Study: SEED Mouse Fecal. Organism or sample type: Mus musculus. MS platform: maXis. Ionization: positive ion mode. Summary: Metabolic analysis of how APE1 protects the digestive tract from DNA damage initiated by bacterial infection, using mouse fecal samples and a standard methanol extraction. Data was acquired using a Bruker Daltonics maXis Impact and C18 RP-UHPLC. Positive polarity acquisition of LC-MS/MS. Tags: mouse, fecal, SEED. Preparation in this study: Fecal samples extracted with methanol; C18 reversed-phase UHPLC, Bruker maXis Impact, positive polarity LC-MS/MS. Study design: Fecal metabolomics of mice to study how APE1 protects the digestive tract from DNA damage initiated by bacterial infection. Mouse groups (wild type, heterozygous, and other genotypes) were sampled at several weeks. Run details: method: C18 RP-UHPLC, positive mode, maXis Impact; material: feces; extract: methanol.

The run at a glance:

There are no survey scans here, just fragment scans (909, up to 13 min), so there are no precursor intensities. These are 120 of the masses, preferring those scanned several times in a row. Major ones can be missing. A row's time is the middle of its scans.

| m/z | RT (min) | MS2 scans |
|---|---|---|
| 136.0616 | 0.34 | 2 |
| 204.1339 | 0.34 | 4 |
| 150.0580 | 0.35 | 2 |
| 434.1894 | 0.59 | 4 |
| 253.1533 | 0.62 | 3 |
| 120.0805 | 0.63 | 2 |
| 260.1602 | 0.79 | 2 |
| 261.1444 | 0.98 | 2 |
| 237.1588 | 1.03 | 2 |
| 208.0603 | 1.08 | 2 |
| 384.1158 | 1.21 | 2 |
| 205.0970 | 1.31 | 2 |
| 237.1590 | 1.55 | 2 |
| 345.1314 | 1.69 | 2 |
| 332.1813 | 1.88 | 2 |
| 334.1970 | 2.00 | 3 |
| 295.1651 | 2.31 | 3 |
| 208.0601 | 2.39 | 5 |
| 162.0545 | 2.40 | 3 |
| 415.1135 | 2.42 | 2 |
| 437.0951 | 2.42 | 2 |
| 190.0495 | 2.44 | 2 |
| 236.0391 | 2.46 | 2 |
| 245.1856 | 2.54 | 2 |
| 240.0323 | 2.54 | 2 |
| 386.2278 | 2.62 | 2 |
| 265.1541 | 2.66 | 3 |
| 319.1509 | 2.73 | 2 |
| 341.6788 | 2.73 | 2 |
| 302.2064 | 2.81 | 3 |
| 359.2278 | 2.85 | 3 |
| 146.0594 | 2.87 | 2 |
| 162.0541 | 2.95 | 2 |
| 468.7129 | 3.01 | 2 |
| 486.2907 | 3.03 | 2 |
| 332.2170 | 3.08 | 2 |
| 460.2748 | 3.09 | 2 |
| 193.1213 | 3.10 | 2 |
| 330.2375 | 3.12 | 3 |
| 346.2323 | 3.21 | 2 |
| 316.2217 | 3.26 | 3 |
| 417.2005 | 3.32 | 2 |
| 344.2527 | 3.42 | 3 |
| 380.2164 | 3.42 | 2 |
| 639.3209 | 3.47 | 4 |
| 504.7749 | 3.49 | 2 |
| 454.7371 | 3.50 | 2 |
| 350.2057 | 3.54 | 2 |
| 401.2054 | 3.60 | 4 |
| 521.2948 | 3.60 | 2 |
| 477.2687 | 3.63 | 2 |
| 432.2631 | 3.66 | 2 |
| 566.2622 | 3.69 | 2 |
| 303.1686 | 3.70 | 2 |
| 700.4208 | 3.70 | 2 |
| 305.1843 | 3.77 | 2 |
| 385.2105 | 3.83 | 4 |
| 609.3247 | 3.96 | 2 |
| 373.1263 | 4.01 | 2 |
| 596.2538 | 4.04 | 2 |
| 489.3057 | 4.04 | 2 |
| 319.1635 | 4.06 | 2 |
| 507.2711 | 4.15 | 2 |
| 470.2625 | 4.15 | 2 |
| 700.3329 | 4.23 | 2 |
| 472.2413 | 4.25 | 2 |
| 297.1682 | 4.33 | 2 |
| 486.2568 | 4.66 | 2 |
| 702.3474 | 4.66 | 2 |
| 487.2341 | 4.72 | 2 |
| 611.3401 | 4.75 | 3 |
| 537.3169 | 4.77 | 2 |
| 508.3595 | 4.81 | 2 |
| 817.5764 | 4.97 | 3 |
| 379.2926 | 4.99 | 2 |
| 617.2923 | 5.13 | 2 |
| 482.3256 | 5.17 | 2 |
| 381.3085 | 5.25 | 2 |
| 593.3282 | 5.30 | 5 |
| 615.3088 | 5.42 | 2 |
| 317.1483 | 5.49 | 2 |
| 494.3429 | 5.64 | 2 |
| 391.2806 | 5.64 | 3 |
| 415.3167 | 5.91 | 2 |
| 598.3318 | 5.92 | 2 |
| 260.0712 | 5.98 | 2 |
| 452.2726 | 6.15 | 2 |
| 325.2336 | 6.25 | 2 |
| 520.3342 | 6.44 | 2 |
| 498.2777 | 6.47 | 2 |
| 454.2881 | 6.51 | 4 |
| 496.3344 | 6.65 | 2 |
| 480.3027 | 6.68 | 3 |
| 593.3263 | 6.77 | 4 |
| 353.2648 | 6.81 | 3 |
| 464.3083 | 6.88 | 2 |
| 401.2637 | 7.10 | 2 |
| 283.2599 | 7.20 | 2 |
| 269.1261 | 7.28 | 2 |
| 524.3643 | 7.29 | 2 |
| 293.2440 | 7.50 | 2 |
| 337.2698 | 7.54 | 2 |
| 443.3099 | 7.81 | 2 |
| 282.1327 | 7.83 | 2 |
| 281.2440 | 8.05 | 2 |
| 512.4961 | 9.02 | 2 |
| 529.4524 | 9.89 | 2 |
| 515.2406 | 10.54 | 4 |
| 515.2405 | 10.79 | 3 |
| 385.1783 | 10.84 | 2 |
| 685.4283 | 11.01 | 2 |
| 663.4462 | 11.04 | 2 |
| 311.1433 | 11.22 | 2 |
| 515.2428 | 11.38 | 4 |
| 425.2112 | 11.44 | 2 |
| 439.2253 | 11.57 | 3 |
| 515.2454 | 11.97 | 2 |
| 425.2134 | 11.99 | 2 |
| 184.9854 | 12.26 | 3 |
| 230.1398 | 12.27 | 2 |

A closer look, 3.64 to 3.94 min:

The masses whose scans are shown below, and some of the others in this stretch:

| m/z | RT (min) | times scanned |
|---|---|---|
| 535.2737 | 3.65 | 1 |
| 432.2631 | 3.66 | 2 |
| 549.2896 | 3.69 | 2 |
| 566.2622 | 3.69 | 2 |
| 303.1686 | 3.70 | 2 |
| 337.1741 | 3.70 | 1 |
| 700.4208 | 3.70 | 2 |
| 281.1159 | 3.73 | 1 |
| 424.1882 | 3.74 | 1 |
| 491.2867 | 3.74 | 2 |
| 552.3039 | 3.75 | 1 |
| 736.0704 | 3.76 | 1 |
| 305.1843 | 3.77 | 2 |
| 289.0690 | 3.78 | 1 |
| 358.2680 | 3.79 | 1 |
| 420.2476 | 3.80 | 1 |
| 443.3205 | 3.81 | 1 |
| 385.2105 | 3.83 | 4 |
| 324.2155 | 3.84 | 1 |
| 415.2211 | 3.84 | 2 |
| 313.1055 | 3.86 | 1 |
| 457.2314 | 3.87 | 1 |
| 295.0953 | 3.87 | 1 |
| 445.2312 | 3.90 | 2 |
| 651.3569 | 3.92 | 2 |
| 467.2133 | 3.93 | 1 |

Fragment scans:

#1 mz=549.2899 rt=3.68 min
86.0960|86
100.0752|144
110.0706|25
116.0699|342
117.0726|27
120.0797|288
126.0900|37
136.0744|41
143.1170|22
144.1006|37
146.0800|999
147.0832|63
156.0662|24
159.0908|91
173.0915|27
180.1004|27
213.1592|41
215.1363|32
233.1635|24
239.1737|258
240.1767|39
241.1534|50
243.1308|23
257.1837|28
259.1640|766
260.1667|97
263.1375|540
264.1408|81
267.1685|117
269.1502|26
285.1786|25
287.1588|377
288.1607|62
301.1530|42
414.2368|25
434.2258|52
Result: Small ions: 146.0800 C6H12NO3+, 116.0699 C5H10NO2+, 86.0960 C5H12N+.

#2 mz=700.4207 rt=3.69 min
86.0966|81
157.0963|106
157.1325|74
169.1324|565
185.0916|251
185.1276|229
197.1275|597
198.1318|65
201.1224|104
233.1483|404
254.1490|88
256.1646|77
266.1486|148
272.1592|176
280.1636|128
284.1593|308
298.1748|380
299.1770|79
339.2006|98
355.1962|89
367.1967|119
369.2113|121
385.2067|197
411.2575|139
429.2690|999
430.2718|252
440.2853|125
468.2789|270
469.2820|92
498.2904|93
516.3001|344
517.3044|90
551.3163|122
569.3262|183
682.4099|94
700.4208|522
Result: Best ion formula, uncertain: C32H58N7O10+. (p = 0.59).
Peaks:
86.0966 C5H12N+
157.0963 C7H13N2O2+
157.1325 C8H17N2O+
169.1324 C9H17N2O+
185.0916 C8H13N2O3+
185.1276 C9H17N2O2+
197.1275 C10H17N2O2+
201.1224 C9H17N2O3+
254.1490 C12H20N3O3+
256.1646 C12H22N3O3+
266.1486 C13H20N3O3+
280.1636 C14H22N3O3+
682.4099 C32H56N7O9+
700.4208 precursor

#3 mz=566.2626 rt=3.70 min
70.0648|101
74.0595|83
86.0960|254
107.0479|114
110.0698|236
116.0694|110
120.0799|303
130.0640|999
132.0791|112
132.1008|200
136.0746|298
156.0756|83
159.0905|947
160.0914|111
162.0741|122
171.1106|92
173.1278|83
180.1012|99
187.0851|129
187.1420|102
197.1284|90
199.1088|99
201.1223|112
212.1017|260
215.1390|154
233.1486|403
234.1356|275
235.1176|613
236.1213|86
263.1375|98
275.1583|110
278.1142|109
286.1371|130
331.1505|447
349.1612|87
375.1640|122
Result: Small ions: 116.0694 C5H10NO2+, 86.0960 C5H12N+, 74.0595 C3H8NO+, 70.0648 C4H8N+. Commonly read as 86.0960 (leucine or isoleucine immonium), though other structures fit.

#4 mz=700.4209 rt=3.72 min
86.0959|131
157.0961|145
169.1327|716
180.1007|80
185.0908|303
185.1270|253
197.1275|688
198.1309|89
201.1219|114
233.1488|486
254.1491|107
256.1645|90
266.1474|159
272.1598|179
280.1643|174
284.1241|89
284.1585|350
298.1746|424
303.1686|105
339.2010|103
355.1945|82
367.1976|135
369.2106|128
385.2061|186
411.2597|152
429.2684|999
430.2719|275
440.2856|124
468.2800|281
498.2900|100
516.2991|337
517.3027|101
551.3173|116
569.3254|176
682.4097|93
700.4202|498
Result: Best ion formula, uncertain: C32H58N7O10+. (p = 0.59).
Peaks:
86.0959 C5H12N+
157.0961 C7H13N2O2+
169.1327 C9H17N2O+
180.1007 C10H14NO2+
185.0908 C8H13N2O3+
185.1270 C9H17N2O2+
197.1275 C10H17N2O2+
201.1219 C9H17N2O3+
254.1491 C12H20N3O3+
256.1645 C12H22N3O3+
280.1643 C14H22N3O3+
303.1686 C17H23N2O3+
682.4097 C32H56N7O9+
700.4202 precursor

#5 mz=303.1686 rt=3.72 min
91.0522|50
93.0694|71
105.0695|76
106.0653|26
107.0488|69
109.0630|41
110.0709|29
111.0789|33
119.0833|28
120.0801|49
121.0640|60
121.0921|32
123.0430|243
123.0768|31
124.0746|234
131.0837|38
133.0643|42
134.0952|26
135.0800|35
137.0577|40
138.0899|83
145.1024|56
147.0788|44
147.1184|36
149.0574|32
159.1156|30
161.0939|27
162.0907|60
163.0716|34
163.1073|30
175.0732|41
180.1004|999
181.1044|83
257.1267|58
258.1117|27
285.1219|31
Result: Ion C17H23N2O3+, likely [M+H]+ of C17H22N2O3; structure open. This scan alone may not settle the call. (p = 0.76).
Peaks:
91.0522 C7H7+
93.0694 C7H9+
105.0695 C8H9+
107.0488 C7H7O+
109.0630 C7H9O+
120.0801 C8H10N+
121.0640 C8H9O+
123.0430 C7H7O2+
124.0746 C7H10NO+
133.0643 C9H9O+
137.0577 C8H9O2+
138.0899 C8H12NO+
147.0788 C10H11O+
162.0907 C10H12NO+
175.0732 C11H11O2+
180.1004 C10H14NO2+
257.1267 C15H17N2O2+

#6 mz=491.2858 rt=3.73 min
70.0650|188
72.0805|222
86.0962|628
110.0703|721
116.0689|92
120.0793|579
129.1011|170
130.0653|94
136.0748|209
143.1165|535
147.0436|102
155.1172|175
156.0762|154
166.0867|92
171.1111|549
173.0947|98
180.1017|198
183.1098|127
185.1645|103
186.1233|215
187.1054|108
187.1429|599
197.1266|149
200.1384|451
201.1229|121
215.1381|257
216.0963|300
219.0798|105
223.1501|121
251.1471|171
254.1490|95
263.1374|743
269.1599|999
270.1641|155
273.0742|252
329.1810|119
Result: Small ions: 116.0689 C5H10NO2+, 86.0962 C5H12N+, 72.0805 C4H10N+, 70.0650 C4H8N+. Commonly read as 86.0962 (leucine or isoleucine immonium), 70.0650 (proline immonium), though other structures fit.

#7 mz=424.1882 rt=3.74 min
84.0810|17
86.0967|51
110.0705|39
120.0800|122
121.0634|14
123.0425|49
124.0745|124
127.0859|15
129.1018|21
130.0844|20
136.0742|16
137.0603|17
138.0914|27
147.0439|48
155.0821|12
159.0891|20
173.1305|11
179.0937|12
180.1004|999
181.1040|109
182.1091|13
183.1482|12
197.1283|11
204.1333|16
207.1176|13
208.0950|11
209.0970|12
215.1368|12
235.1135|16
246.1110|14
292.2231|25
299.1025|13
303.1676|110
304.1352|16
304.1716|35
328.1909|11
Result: Tentative formulas, best first: C20H30N3O5S+ 0.11. Small ions: 86.0967 C5H12N+.

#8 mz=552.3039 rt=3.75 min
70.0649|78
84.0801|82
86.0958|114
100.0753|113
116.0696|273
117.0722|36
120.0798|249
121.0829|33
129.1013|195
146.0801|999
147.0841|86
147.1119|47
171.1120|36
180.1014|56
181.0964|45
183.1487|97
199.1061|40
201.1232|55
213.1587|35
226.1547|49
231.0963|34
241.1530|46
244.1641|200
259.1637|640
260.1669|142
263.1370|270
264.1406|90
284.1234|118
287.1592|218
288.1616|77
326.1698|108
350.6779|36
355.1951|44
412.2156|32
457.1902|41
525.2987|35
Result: Small ions: 116.0696 C5H10NO2+, 86.0958 C5H12N+, 84.0801 C5H10N+, 70.0649 C4H8N+.

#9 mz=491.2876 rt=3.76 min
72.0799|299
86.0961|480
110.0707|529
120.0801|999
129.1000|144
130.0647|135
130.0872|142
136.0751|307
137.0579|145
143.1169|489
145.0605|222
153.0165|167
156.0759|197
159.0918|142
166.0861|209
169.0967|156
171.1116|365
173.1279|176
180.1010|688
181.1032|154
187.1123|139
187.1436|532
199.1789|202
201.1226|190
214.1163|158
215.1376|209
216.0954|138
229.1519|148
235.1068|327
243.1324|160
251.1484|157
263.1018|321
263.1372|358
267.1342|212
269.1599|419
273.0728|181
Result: Small ions: 130.0872 C6H12NO2+, 86.0961 C5H12N+, 72.0799 C4H10N+. Commonly read as 86.0961 (leucine or isoleucine immonium), though other structures fit.

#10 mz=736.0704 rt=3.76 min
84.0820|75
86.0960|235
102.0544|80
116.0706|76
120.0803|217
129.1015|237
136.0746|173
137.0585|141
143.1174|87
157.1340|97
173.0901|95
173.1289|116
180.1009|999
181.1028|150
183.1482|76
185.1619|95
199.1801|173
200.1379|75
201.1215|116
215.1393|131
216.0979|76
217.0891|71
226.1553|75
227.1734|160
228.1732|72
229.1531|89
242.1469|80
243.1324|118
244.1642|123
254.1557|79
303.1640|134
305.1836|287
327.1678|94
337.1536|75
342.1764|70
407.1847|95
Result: Small ions: 116.0706 C5H10NO2+, 102.0544 C4H8NO2+, 86.0960 C5H12N+, 84.0820 C5H10N+. Commonly read as 86.0960 (leucine or isoleucine immonium), though other structures fit.

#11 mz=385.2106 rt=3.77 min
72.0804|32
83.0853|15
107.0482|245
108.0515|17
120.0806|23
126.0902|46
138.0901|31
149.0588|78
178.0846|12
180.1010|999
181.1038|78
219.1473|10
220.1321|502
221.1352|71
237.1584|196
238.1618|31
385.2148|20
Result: Composition C22H29N2O4+; not identified further. This scan alone may not settle the call. (p = 0.96).
Peaks:
107.0482 C7H7O+
126.0902 C7H12NO+
149.0588 C9H9O2+
180.1010 C10H14NO2+
220.1321 C13H18NO2+
237.1584 C13H21N2O2+

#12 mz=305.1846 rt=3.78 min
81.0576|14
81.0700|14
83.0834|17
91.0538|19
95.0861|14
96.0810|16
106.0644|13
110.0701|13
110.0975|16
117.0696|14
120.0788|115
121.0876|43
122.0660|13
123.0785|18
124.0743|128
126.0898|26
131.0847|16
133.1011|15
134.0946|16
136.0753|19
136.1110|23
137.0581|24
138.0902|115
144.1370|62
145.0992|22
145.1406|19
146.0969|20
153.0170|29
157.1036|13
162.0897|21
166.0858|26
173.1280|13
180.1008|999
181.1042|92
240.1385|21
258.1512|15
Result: Best ion formula, uncertain: C17H25N2O3+. This scan alone may not settle the call. (p = 0.81).
Peaks:
120.0788 C8H10N+
124.0743 C7H10NO+
138.0902 C8H12NO+
144.1370 C8H18NO+
180.1008 C10H14NO2+

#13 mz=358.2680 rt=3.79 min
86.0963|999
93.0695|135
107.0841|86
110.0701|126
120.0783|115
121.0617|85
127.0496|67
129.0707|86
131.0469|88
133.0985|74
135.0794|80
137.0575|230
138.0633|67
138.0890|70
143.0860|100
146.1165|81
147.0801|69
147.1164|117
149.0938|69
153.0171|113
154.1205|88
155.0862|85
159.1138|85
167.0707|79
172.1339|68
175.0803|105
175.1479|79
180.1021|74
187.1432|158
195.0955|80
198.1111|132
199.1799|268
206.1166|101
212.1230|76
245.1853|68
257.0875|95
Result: Ion C18H36N3O4+, likely [M+H]+ of C18H35N3O4; structure open. This scan alone may not settle the call. (p = 0.86).
Peaks:
86.0963 C5H12N+
93.0695 C7H9+
107.0841 C8H11+
110.0701 C5H8N3+
120.0783 C8H10N+
121.0617 C3H9N2O3+
127.0496 C5H7N2O2+
129.0707 C10H9+
133.0985 C10H13+
135.0794 C9H11O+
138.0890 C8H12NO+
143.0860 C11H11+
146.1165 C7H16NO2+
147.0801 C10H11O+
147.1164 C11H15+
153.0171 C7H5O4+
154.1205 C9H16NO+
155.0862 C12H11+
167.0707 C9H11O3+
172.1339 C9H18NO2+
175.1479 C13H19+
180.1021 C10H14NO2+
187.1432 C9H19N2O2+
198.1111 C10H16NO3+
199.1799 C11H23N2O+
245.1853 C12H25N2O3+
Candidates for C18H35N3O4 [M+H]+, with the chance of each:
0.10 Leu-leu-leu, CC(C)CC(N)C(=O)NC(CC(C)C)C(=O)NC(CC(C)C)C(=O)O
0.03 Leu-Leu-Ile, CCC(C)C(NC(=O)C(CC(C)C)NC(=O)C(N)CC(C)C)C(=O)O
0.03 Ile-Ile-Ile, CCC(C)C(N)C(=O)NC(C(=O)NC(C(=O)O)C(C)CC)C(C)CC
0.84 none of these

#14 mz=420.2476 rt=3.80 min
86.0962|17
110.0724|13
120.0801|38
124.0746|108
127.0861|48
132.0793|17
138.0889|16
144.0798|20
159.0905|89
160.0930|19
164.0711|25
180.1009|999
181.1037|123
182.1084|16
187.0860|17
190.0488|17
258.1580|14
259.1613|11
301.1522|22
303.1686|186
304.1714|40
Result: Tentative formulas, best first: C22H34N3O5+ 0.12.

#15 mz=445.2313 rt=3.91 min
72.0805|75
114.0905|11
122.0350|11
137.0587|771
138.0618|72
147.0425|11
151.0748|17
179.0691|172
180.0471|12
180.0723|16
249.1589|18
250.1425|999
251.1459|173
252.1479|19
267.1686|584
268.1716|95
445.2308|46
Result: [M+H]+ of C24H32N2O6; best candidate, uncertain: JBIR-94, COc1cc(CCC(=O)NCCCCNC(=O)CCc2ccc(O)c(OC)c2)ccc1O. (p = 0.69). Likely class: Phenols.
Peaks:
72.0805 C4H10N+
137.0587 C8H9O2+
179.0691 C10H11O3+
250.1425 C14H20NO3+
267.1686 C14H23N2O3+
445.2308 precursor
Candidates for C24H32N2O6 [M+H]+, with the chance of each:
0.69 JBIR-94, COc1cc(CCC(=O)NCCCCNC(=O)CCc2ccc(O)c(OC)c2)ccc1O
0.31 none of these

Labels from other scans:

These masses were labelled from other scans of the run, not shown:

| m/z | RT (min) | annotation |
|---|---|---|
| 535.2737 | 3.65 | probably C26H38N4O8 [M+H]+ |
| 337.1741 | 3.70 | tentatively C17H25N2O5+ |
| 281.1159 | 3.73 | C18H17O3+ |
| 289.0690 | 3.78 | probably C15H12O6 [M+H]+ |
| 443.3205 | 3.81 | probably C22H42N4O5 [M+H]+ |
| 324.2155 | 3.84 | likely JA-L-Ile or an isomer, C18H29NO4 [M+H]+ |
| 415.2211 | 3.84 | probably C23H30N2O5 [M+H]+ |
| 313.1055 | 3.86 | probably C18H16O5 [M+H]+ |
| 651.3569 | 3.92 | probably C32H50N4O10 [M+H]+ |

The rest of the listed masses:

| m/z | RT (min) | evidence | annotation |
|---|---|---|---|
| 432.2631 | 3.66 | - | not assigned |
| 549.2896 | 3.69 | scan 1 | not assigned |
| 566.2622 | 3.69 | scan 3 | not assigned |
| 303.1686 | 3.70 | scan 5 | probably C17H22N2O3 [M+H]+ |
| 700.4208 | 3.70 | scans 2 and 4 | tentatively C32H58N7O10+ |
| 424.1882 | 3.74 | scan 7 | not assigned |
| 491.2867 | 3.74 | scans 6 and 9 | not assigned |
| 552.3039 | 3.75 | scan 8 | not assigned |
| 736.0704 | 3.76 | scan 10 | not assigned |
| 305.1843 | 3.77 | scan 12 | tentatively C17H25N2O3+ |
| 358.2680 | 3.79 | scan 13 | probably C18H35N3O4 [M+H]+ |
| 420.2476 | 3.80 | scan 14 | not assigned |
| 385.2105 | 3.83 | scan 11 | probably C22H29N2O4+ |
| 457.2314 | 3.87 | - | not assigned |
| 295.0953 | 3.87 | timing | probably [M+H-H2O]+ of the molecule that gives 313.1055 (C18H16O5) |
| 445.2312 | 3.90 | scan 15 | tentatively JBIR-94, C24H32N2O6 [M+H]+ |
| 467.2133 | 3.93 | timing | probably [M+Na]+ of the molecule that gives 445.2312 (tentatively JBIR-94) |

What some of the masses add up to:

- At 3.86 min, 2 masses probably come from one molecule, C18H16O5: 313.1055 [M+H]+ and 295.0953 [M+H-H2O]+.
- At 3.90 min, 2 masses probably come from one molecule, tentatively JBIR-94 (C24H32N2O6): 445.2312 [M+H]+ and 467.2133 [M+Na]+.